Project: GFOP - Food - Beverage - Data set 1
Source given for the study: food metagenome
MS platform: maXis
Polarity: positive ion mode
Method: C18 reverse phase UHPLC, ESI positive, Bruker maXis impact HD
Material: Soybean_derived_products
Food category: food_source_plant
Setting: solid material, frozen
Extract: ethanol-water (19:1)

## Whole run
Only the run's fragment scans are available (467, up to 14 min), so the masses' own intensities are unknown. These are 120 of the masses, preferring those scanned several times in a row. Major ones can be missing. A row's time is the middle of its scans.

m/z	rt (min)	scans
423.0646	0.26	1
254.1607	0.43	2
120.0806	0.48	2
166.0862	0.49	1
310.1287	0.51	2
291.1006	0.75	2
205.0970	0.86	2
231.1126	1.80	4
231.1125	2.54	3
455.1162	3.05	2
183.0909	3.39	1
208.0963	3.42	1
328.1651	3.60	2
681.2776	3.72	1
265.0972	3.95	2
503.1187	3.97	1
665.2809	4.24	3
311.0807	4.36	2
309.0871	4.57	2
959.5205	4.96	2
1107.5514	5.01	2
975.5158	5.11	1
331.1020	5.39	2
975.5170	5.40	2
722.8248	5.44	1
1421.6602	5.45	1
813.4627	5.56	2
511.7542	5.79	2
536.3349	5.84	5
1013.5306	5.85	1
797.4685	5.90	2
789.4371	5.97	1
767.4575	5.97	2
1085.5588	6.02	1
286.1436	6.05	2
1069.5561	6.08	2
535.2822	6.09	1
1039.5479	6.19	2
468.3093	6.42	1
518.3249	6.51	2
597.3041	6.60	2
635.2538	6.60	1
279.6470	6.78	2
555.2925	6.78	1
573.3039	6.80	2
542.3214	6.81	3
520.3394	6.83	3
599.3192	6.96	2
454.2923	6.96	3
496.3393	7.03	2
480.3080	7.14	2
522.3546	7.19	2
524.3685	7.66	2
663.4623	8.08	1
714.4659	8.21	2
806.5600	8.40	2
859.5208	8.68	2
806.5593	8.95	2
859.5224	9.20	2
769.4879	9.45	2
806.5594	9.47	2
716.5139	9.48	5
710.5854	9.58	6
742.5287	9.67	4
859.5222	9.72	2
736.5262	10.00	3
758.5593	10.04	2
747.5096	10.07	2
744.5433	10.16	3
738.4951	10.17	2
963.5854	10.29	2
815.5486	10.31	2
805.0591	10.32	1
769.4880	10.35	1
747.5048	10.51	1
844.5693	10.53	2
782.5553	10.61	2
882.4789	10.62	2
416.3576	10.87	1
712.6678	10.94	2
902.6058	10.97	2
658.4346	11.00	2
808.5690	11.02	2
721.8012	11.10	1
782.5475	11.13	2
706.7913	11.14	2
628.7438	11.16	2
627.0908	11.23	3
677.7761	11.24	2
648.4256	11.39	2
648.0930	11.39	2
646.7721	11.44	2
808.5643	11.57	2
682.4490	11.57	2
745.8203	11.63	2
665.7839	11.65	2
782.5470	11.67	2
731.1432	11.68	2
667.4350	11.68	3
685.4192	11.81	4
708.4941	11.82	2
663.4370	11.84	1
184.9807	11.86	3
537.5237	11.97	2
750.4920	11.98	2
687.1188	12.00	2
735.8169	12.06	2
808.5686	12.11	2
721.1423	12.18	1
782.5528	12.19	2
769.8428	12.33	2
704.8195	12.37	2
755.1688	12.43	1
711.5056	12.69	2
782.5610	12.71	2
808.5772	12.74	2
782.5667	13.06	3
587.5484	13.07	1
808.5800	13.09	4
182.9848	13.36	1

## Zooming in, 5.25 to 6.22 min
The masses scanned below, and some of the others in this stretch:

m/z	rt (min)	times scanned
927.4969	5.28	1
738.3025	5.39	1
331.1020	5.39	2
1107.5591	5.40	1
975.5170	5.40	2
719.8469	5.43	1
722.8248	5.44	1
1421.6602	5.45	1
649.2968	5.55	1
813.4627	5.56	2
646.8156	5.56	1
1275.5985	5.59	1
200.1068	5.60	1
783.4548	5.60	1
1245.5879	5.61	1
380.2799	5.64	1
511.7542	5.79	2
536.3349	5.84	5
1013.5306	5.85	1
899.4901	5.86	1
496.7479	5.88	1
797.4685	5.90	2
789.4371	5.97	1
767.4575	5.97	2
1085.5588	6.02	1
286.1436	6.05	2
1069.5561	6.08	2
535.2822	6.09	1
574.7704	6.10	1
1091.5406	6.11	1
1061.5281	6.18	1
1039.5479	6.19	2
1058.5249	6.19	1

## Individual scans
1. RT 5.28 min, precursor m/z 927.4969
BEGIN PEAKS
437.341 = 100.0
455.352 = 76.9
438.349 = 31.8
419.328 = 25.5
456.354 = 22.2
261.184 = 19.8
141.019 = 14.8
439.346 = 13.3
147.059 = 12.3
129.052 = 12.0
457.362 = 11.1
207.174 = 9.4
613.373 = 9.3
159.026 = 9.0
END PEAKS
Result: C47H75O18+; most likely C47H74O18 as [M+H]+. No structure assigned. Likely class: Prenol lipids.

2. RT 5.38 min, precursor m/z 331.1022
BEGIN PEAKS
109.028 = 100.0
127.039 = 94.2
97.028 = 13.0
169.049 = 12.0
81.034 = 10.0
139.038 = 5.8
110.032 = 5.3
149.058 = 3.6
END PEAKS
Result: Composition C14H19O9+; not identified further. Likely class: Carboxylic acids and derivatives.
Possible structures for C14H20O10 [M+H-H2O]+ (probability):
- CC(=O)OCC1OC(O)C(OC(C)=O)C(OC(C)=O)C1OC(C)=O (18%)
- none of these (82%)

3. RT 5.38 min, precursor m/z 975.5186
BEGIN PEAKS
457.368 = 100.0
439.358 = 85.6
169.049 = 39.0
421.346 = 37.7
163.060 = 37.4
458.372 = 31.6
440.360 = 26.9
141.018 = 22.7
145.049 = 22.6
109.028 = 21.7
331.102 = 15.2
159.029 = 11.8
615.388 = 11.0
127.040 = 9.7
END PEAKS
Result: C48H79O20+; most likely C48H78O20 as [M+H]+. No structure assigned.

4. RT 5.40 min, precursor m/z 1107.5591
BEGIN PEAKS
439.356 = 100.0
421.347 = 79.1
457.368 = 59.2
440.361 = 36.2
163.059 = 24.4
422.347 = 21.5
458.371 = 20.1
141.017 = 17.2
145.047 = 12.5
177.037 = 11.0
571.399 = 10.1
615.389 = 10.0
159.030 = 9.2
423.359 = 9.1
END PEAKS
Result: Level 3: C53H86O24 | [M+H]+ | CC1(C)CC2C3=CCC4C5(C)CCC(OC6OC(C(=O)O)C(O)C(O)C6OC6OC(CO)C(O)C(O)C6O)C(C)(CO)C5CCC4(C)C3(C)CCC2(C)C(OC2OCC(O)C(OC3OC(CO)C(O)C(O)C3O)C2O)C1O or isomer. Belongs to Prenol lipids.

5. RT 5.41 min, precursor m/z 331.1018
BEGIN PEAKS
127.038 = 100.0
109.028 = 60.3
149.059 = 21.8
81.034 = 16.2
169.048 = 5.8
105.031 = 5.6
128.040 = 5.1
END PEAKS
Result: Composition C14H19O9+; not identified further. Likely class: Carboxylic acids and derivatives.

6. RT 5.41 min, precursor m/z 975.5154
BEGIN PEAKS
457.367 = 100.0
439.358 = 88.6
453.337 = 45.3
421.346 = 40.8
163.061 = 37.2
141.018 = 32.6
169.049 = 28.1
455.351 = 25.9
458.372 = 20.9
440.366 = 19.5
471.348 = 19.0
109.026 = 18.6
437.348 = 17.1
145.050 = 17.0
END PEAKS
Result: C48H79O20+; most likely C48H78O20 as [M+H]+. No structure assigned.

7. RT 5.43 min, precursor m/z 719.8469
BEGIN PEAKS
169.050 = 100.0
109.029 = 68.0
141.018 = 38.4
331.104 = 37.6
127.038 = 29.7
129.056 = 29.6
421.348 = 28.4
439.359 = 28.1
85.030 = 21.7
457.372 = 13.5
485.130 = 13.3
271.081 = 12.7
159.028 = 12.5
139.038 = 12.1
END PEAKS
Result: By mass alone: 141.018 C6H5O4+. Formula: undetermined. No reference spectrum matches.

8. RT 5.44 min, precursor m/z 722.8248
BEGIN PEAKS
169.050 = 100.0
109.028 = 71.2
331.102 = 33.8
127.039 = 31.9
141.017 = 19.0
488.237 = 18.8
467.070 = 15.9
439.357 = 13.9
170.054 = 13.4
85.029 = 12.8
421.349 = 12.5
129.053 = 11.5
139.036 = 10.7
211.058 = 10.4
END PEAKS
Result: By mass alone: 127.039 C6H7O3+, 109.028 C6H5O2+, 85.029 C4H5O2+. Formula: undetermined. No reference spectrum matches.

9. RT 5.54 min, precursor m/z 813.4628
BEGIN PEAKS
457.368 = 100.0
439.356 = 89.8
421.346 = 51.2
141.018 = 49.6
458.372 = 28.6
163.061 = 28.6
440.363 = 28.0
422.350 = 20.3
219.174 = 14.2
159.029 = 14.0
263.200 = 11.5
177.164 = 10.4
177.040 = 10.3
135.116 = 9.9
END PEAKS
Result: [M+H]+ of C42H68O15; a weak lead is Kudzusaponin SA1, CC1(C)CC2C3=CCC4C5(C)CCC(OC6OC(C(=O)O)C(O)C(O)C6OC6OC(CO)C(O)C(O)C6O)C(C)(CO)C5CCC4(C)C3(C)CCC2(C)C(O)C1O or something close to it.
Possible structures for C42H68O15 [M+H]+ (probability):
- Kudzusaponin SA1, CC1(C)CC2C3=CCC4C5(C)CCC(OC6OC(C(=O)O)C(O)C(O)C6OC6OC(CO)C(O)C(O)C6O)C(C)(CO)C5CCC4(C)C3(C)CCC2(C)C(O)C1O (35%)
- CC1(CO)CCC2(CO)C(O)CC3(C)C(=CCC4C5(C)CCC(OC6OC(C(=O)O)C(O)C(OC7OC(CO)C(O)C(O)C7O)C6O)C(C)(C)C5CCC43C)C2C1 (4%)
- CC1(CO)CC(O)C2(C)CCC3(C)C(=CCC4C5(C)CCC(OC6OC(C(=O)O)C(O)C(O)C6OC6OC(CO)C(O)C(O)C6O)C(C)(CO)C5CCC43C)C2C1 (4%)
- none of these (57%)

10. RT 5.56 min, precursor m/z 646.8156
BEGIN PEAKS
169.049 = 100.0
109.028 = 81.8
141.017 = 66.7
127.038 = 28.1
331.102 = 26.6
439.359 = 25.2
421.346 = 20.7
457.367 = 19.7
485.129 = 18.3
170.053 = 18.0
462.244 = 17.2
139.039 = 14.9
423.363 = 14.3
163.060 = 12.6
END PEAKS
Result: By mass alone: 139.039 C7H7O3+. Formula: undetermined. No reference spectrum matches.

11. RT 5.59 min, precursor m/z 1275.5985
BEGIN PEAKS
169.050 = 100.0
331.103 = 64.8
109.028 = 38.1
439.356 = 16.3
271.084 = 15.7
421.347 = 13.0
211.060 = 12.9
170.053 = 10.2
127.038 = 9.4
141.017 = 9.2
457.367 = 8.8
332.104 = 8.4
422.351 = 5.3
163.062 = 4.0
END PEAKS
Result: Likely Soyasaponin Af, CC(=O)OCC1OC(OC2C(O)COC(OC3C(O)C(C)(C)CC4C5=CCC6C7(C)CCC(OC8OC(C(=O)O)C(O)C(O)C8OC8OC(CO)C(O)C(O)C8O)C(C)(CO)C7CCC6(C)C5(C)CCC43C)C2O)C(OC(C)=O)C(OC(C)=O)C1OC(C)=O or a close isomer (C61H94O28, [M+H]+). Likely class: Organooxygen compounds.

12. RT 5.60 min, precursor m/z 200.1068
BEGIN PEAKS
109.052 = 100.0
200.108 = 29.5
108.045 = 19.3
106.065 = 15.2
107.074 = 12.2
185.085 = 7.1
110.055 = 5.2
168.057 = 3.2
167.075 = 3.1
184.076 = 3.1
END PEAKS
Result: [M+H]+ of C13H13NO; a weak lead is 3-(4-methylanilino)phenol, Cc1ccc(Nc2cccc(O)c2)cc1 or something close to it. Likely class: Benzene and substituted derivatives.

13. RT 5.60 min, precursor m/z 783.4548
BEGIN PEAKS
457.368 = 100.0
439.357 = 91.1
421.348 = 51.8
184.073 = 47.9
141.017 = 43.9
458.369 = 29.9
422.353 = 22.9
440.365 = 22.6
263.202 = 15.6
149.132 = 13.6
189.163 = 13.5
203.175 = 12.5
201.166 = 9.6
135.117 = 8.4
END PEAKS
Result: By mass alone: 149.132 C11H17+, 135.117 C10H15+. Formula: undetermined. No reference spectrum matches.

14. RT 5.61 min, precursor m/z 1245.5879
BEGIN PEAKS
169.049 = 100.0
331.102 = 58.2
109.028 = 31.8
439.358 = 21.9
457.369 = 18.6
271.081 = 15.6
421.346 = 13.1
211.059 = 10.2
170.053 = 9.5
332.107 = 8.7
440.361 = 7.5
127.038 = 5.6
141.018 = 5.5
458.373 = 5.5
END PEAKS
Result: [M+H]+ of C60H92O27; a weak lead is Soyasaponin Ah, CC(=O)OCC1OC(OC2C(O)COC(OC3C(O)C(C)(C)CC4C5=CCC6C7(C)CCC(OC8OC(C(=O)O)C(O)C(O)C8OC8OCC(O)C(O)C8O)C(C)(CO)C7CCC6(C)C5(C)CCC43C)C2O)C(OC(C)=O)C(OC(C)=O)C1OC(C)=O or something close to it. Likely class: Prenol lipids.

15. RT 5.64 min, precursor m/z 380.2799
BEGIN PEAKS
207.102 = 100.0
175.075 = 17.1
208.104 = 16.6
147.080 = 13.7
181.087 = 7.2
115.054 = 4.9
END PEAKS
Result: Best ion formula, uncertain: C22H38NO4+.

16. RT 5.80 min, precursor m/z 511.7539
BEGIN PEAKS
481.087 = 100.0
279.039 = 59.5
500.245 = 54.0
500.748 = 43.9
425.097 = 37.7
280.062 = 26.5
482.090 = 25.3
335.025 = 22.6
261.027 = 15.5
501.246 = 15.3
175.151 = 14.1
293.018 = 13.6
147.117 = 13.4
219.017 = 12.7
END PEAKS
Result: By mass alone: 147.117 C11H15+. Formula: undetermined. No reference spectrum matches.

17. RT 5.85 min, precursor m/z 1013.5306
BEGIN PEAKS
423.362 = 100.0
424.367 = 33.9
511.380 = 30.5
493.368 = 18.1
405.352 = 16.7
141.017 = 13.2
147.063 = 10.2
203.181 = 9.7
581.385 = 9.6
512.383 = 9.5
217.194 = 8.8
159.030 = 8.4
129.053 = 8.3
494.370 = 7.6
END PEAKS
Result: C51H81O20+; most likely C51H80O20 as [M+H]+. No structure assigned.
Possible structures for C51H80O20 [M+H]+ (probability):
- CC1OC(OC2C(OC3C(OC4CCC5(C)C(CCC6(C)C5CC=C5C7CC(C)(C)CC(OC=CC(=O)O)C7(C)CCC56C)C4(C)CO)OC(C(=O)O)C(O)C3O)OC(CO)C(O)C2O)C(O)C(O)C1O (45%)
- none of these (55%)

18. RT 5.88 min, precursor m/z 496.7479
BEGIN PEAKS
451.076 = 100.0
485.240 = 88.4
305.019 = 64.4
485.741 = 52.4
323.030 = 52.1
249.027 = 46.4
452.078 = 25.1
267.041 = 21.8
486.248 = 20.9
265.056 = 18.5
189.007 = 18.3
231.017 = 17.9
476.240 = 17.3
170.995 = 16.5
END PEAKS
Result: Formula: undetermined. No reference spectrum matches.

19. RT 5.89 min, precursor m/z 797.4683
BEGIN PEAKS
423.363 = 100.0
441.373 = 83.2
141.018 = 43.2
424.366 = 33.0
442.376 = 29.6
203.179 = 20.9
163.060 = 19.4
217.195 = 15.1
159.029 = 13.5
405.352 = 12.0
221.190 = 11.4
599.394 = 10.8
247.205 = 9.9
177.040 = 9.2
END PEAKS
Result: [M+H]+ of C42H68O14; a weak lead is Soyasaponin III, CC1(C)CC(O)C2(C)CCC3(C)C(=CCC4C5(C)CCC(OC6OC(C(=O)O)C(O)C(O)C6OC6OC(CO)C(O)C(O)C6O)C(C)(CO)C5CCC43C)C2C1 or something close to it. Likely class: Prenol lipids.

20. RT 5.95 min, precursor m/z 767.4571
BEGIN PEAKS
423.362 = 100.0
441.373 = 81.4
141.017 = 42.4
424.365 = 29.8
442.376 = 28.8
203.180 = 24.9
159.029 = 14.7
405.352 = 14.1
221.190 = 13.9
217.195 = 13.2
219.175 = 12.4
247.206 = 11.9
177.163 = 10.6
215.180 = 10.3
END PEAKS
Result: Likely Soyasaponin IV, CC1(C)CC(O)C2(C)CCC3(C)C(=CCC4C5(C)CCC(OC6OC(C(=O)O)C(O)C(O)C6OC6OCC(O)C(O)C6O)C(C)(CO)C5CCC43C)C2C1 or a close isomer (C41H66O13, [M+H]+).
Possible structures for C41H66O13 [M+H]+ (probability):
- Soyasaponin IV, CC1(C)CC(O)C2(C)CCC3(C)C(=CCC4C5(C)CCC(OC6OC(C(=O)O)C(O)C(O)C6OC6OCC(O)C(O)C6O)C(C)(CO)C5CCC43C)C2C1 (31%)
- CC1(C)CC(O)C2(C)CCC3(C)C(=CCC4C5(C)CCC(OC6OC(C(=O)O)C(O)C(O)C6OC6OC(CO)C(O)C6O)C(C)(CO)C5CCC43C)C2C1 (5%)
- none of these (64%)

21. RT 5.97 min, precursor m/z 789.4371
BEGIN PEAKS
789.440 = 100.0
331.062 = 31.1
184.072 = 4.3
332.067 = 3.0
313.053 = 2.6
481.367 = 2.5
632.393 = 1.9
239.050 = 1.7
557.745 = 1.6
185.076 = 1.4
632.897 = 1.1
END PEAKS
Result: Elutes with scan 20, and the two masses fit one molecule, C41H66O13, as [M+H]+ there and [M+Na]+ here. Likely Soyasaponin IV, CC1(C)CC(O)C2(C)CCC3(C)C(=CCC4C5(C)CCC(OC6OC(C(=O)O)C(O)C(O)C6OC6OCC(O)C(O)C6O)C(C)(CO)C5CCC43C)C2C1 or a close isomer (C41H66O13, [M+Na]+).
Possible structures for C41H66O13 [M+Na]+ (probability):
- Soyasaponin IV, CC1(C)CC(O)C2(C)CCC3(C)C(=CCC4C5(C)CCC(OC6OC(C(=O)O)C(O)C(O)C6OC6OCC(O)C(O)C6O)C(C)(CO)C5CCC43C)C2C1 (23%)
- none of these (77%)

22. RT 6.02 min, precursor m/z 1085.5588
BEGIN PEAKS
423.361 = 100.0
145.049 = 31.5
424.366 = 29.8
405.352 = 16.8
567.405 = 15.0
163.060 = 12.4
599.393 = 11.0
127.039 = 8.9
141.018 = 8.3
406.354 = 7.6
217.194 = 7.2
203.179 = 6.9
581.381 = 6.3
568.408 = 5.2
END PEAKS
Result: Likely CC1=C(O)C(=O)CC(OC2CC(C)(C)CC3C4=CCC5C6(C)CCC(OC7OC(C(=O)O)C(O)C(O)C7OC7OC(CO)C(O)C(O)C7OC7OC(CO)C(O)C(O)C7O)C(C)(CO)C6CCC5(C)C4(C)CCC23C)O1 or a close isomer (C54H84O22, [M+H]+).

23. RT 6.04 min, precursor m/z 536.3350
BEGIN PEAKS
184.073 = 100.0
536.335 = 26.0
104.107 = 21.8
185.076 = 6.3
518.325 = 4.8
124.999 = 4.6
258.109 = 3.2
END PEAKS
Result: Tentatively the lipid LPC 18:2;O (C26H50NO8P, [M+H]+).

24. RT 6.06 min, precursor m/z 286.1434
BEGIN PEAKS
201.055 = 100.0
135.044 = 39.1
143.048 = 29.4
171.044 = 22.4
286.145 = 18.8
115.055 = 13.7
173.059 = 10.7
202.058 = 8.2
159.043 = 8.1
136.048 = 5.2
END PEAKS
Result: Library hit: Piperine; C17H19NO3; [M+H]+; O=C(C=CC=Cc1ccc2c(c1)OCO2)N1CCCCC1.

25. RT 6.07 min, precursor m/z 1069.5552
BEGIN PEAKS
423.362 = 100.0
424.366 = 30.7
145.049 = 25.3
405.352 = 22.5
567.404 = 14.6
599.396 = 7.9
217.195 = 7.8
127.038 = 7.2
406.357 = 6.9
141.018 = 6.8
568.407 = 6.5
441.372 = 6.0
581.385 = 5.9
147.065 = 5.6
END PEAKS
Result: Likely Soyasaponin bg, CC1=C(O)C(=O)CC(OC2CC(C)(C)CC3C4=CCC5C6(C)CCC(OC7OC(C(=O)O)C(O)C(O)C7OC7OC(CO)C(O)C(O)C7OC7OC(C)C(O)C(O)C7O)C(C)(CO)C6CCC5(C)C4(C)CCC23C)O1 or a close isomer (C54H84O21, [M+H]+).

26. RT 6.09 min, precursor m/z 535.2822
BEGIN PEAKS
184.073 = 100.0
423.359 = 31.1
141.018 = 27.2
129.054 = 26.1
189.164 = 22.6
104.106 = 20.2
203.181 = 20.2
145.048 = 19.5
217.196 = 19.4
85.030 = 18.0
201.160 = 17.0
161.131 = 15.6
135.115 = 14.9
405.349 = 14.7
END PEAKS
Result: By mass alone: 161.131 C12H17+, 141.018 C6H5O4+, 104.106 C5H14NO+. Formula: undetermined. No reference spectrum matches.

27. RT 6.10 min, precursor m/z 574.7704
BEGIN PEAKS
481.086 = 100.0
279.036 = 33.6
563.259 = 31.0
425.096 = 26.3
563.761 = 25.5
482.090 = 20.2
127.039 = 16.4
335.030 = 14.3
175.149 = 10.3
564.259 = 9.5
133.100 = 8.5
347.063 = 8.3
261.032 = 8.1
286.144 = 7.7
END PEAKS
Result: By mass alone: 133.100 C10H13+, 127.039 C6H7O3+. Formula: undetermined. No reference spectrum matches.

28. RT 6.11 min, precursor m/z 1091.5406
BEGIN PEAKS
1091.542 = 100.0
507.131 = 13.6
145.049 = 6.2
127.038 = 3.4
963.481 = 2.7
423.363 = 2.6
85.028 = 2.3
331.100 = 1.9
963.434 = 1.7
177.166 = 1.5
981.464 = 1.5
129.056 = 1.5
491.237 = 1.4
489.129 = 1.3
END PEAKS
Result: Elutes with scan 25, and the two masses fit one molecule, C54H84O21, as [M+H]+ there and [M+Na]+ here. [M+Na]+ of C54H84O21; a weak lead is Soyasaponin bg, CC1=C(O)C(=O)CC(OC2CC(C)(C)CC3C4=CCC5C6(C)CCC(OC7OC(C(=O)O)C(O)C(O)C7OC7OC(CO)C(O)C(O)C7OC7OC(C)C(O)C(O)C7O)C(C)(CO)C6CCC5(C)C4(C)CCC23C)O1 or something close to it. Likely class: Prenol lipids.

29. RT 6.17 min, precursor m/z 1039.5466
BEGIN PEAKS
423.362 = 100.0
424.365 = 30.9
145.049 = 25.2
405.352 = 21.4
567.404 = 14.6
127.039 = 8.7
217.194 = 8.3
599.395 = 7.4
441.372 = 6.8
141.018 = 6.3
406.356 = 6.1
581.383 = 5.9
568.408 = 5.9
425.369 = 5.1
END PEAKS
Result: Likely 3-Rha(1-2)Ara(1-2)GluA-22-DDMP Soyasaponenol B (NMR), CC1=C(O)C(=O)CC(OC2CC(C)(C)CC3C4=CCC5C6(C)CCC(OC7OC(C(=O)O)C(O)C(O)C7OC7OCC(O)C(O)C7OC7OC(C)C(O)C(O)C7O)C(C)(CO)C6CCC5(C)C4(C)CCC23C)O1 or a close isomer (C53H82O20, [M+H]+). Likely class: Organooxygen compounds.

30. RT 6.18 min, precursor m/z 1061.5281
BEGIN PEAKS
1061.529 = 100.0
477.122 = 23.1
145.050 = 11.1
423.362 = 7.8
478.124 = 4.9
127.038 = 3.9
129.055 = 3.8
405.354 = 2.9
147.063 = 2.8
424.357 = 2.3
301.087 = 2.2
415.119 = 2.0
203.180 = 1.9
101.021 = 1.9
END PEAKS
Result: Elutes with scan 29, and together they fit one molecule, C53H82O20, as [M+H]+ there and [M+Na]+ here. [M+Na]+ of C53H82O20; a weak lead is 3-Rha(1-2)Ara(1-2)GluA-22-DDMP Soyasaponenol B (NMR), CC1=C(O)C(=O)CC(OC2CC(C)(C)CC3C4=CCC5C6(C)CCC(OC7OC(C(=O)O)C(O)C(O)C7OC7OCC(O)C(O)C7OC7OC(C)C(O)C(O)C7O)C(C)(CO)C6CCC5(C)C4(C)CCC23C)O1 or something close to it. Likely class: Organooxygen compounds.
Possible structures for C53H82O20 [M+Na]+ (probability):
- 3-Rha(1-2)Ara(1-2)GluA-22-DDMP Soyasaponenol B (NMR), CC1=C(O)C(=O)CC(OC2CC(C)(C)CC3C4=CCC5C6(C)CCC(OC7OC(C(=O)O)C(O)C(O)C7OC7OCC(O)C(O)C7OC7OC(C)C(O)C(O)C7O)C(C)(CO)C6CCC5(C)C4(C)CCC23C)O1 (41%)
- none of these (59%)

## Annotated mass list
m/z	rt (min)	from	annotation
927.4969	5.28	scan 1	probably C47H74O18 [M+H]+
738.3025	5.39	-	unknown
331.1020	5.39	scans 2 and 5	C14H19O9+
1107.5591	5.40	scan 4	tentatively CC1(C)CC2C3=CCC4C5(C)CCC(OC6OC(C(=O)O)C(O)C(O)C6OC6OC(CO)C(O)C(O)C6O)C(C)(CO)C5CCC4(C)C3(C)CCC2(C)C(OC2OCC(O)C(OC3OC(CO)C(O)C(O)C3O)C2O)C1O or an isomer, C53H86O24 [M+H]+
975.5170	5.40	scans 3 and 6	probably C48H78O20 [M+H]+
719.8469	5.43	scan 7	unknown
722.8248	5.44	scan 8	unknown
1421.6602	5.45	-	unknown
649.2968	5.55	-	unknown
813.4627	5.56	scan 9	tentatively Kudzusaponin SA1 or an isomer, C42H68O15 [M+H]+
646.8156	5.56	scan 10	unknown
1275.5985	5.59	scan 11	likely Soyasaponin Af or an isomer, C61H94O28 [M+H]+
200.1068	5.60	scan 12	tentatively 3-(4-methylanilino)phenol or an isomer, C13H13NO [M+H]+
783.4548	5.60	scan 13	unknown
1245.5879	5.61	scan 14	tentatively Soyasaponin Ah or an isomer, C60H92O27 [M+H]+
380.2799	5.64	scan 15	tentatively C22H38NO4+
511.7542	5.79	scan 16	unknown
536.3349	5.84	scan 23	tentatively LPC 18:2;O, C26H50NO8P [M+H]+
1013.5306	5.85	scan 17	probably C51H80O20 [M+H]+
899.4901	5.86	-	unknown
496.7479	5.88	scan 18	unknown
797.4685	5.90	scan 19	tentatively Soyasaponin III or an isomer, C42H68O14 [M+H]+
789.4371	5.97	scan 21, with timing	probably [M+Na]+ of the molecule that gives 767.4575 (likely Soyasaponin IV or an isomer)
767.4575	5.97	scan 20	likely Soyasaponin IV or an isomer, C41H66O13 [M+H]+
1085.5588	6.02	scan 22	likely CC1=C(O)C(=O)CC(OC2CC(C)(C)CC3C4=CCC5C6(C)CCC(OC7OC(C(=O)O)C(O)C(O)C7OC7OC(CO)C(O)C(O)C7OC7OC(CO)C(O)C(O)C7O)C(C)(CO)C6CCC5(C)C4(C)CCC23C)O1 or an isomer, C54H84O22 [M+H]+
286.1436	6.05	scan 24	putatively Piperine, C17H19NO3 [M+H]+
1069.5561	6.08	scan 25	likely Soyasaponin bg or an isomer, C54H84O21 [M+H]+
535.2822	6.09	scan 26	unknown
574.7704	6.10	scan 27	unknown
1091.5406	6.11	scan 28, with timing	probably [M+Na]+ of the molecule that gives 1069.5561 (likely Soyasaponin bg or an isomer)
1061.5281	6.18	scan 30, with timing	probably [M+Na]+ of the molecule that gives 1039.5479 (C53H82O20)
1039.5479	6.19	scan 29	likely 3-Rha(1-2)Ara(1-2)GluA-22-DDMP Soyasaponenol B (NMR) or an isomer, C53H82O20 [M+H]+
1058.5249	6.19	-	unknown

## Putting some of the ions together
- At 5.97 min, 2 masses probably come from one molecule, likely Soyasaponin IV or an isomer (C41H66O13): 767.4575 [M+H]+ and 789.4371 [M+Na]+.
- At 6.08 min, 2 masses probably come from one molecule, likely Soyasaponin bg or an isomer (C54H84O21): 1069.5561 [M+H]+ and 1091.5406 [M+Na]+.
- At 6.19 min, 2 masses probably come from one molecule, likely 3-Rha(1-2)Ara(1-2)GluA-22-DDMP Soyasaponenol B (NMR) or an isomer (C53H82O20): 1039.5479 [M+H]+ and 1061.5281 [M+Na]+.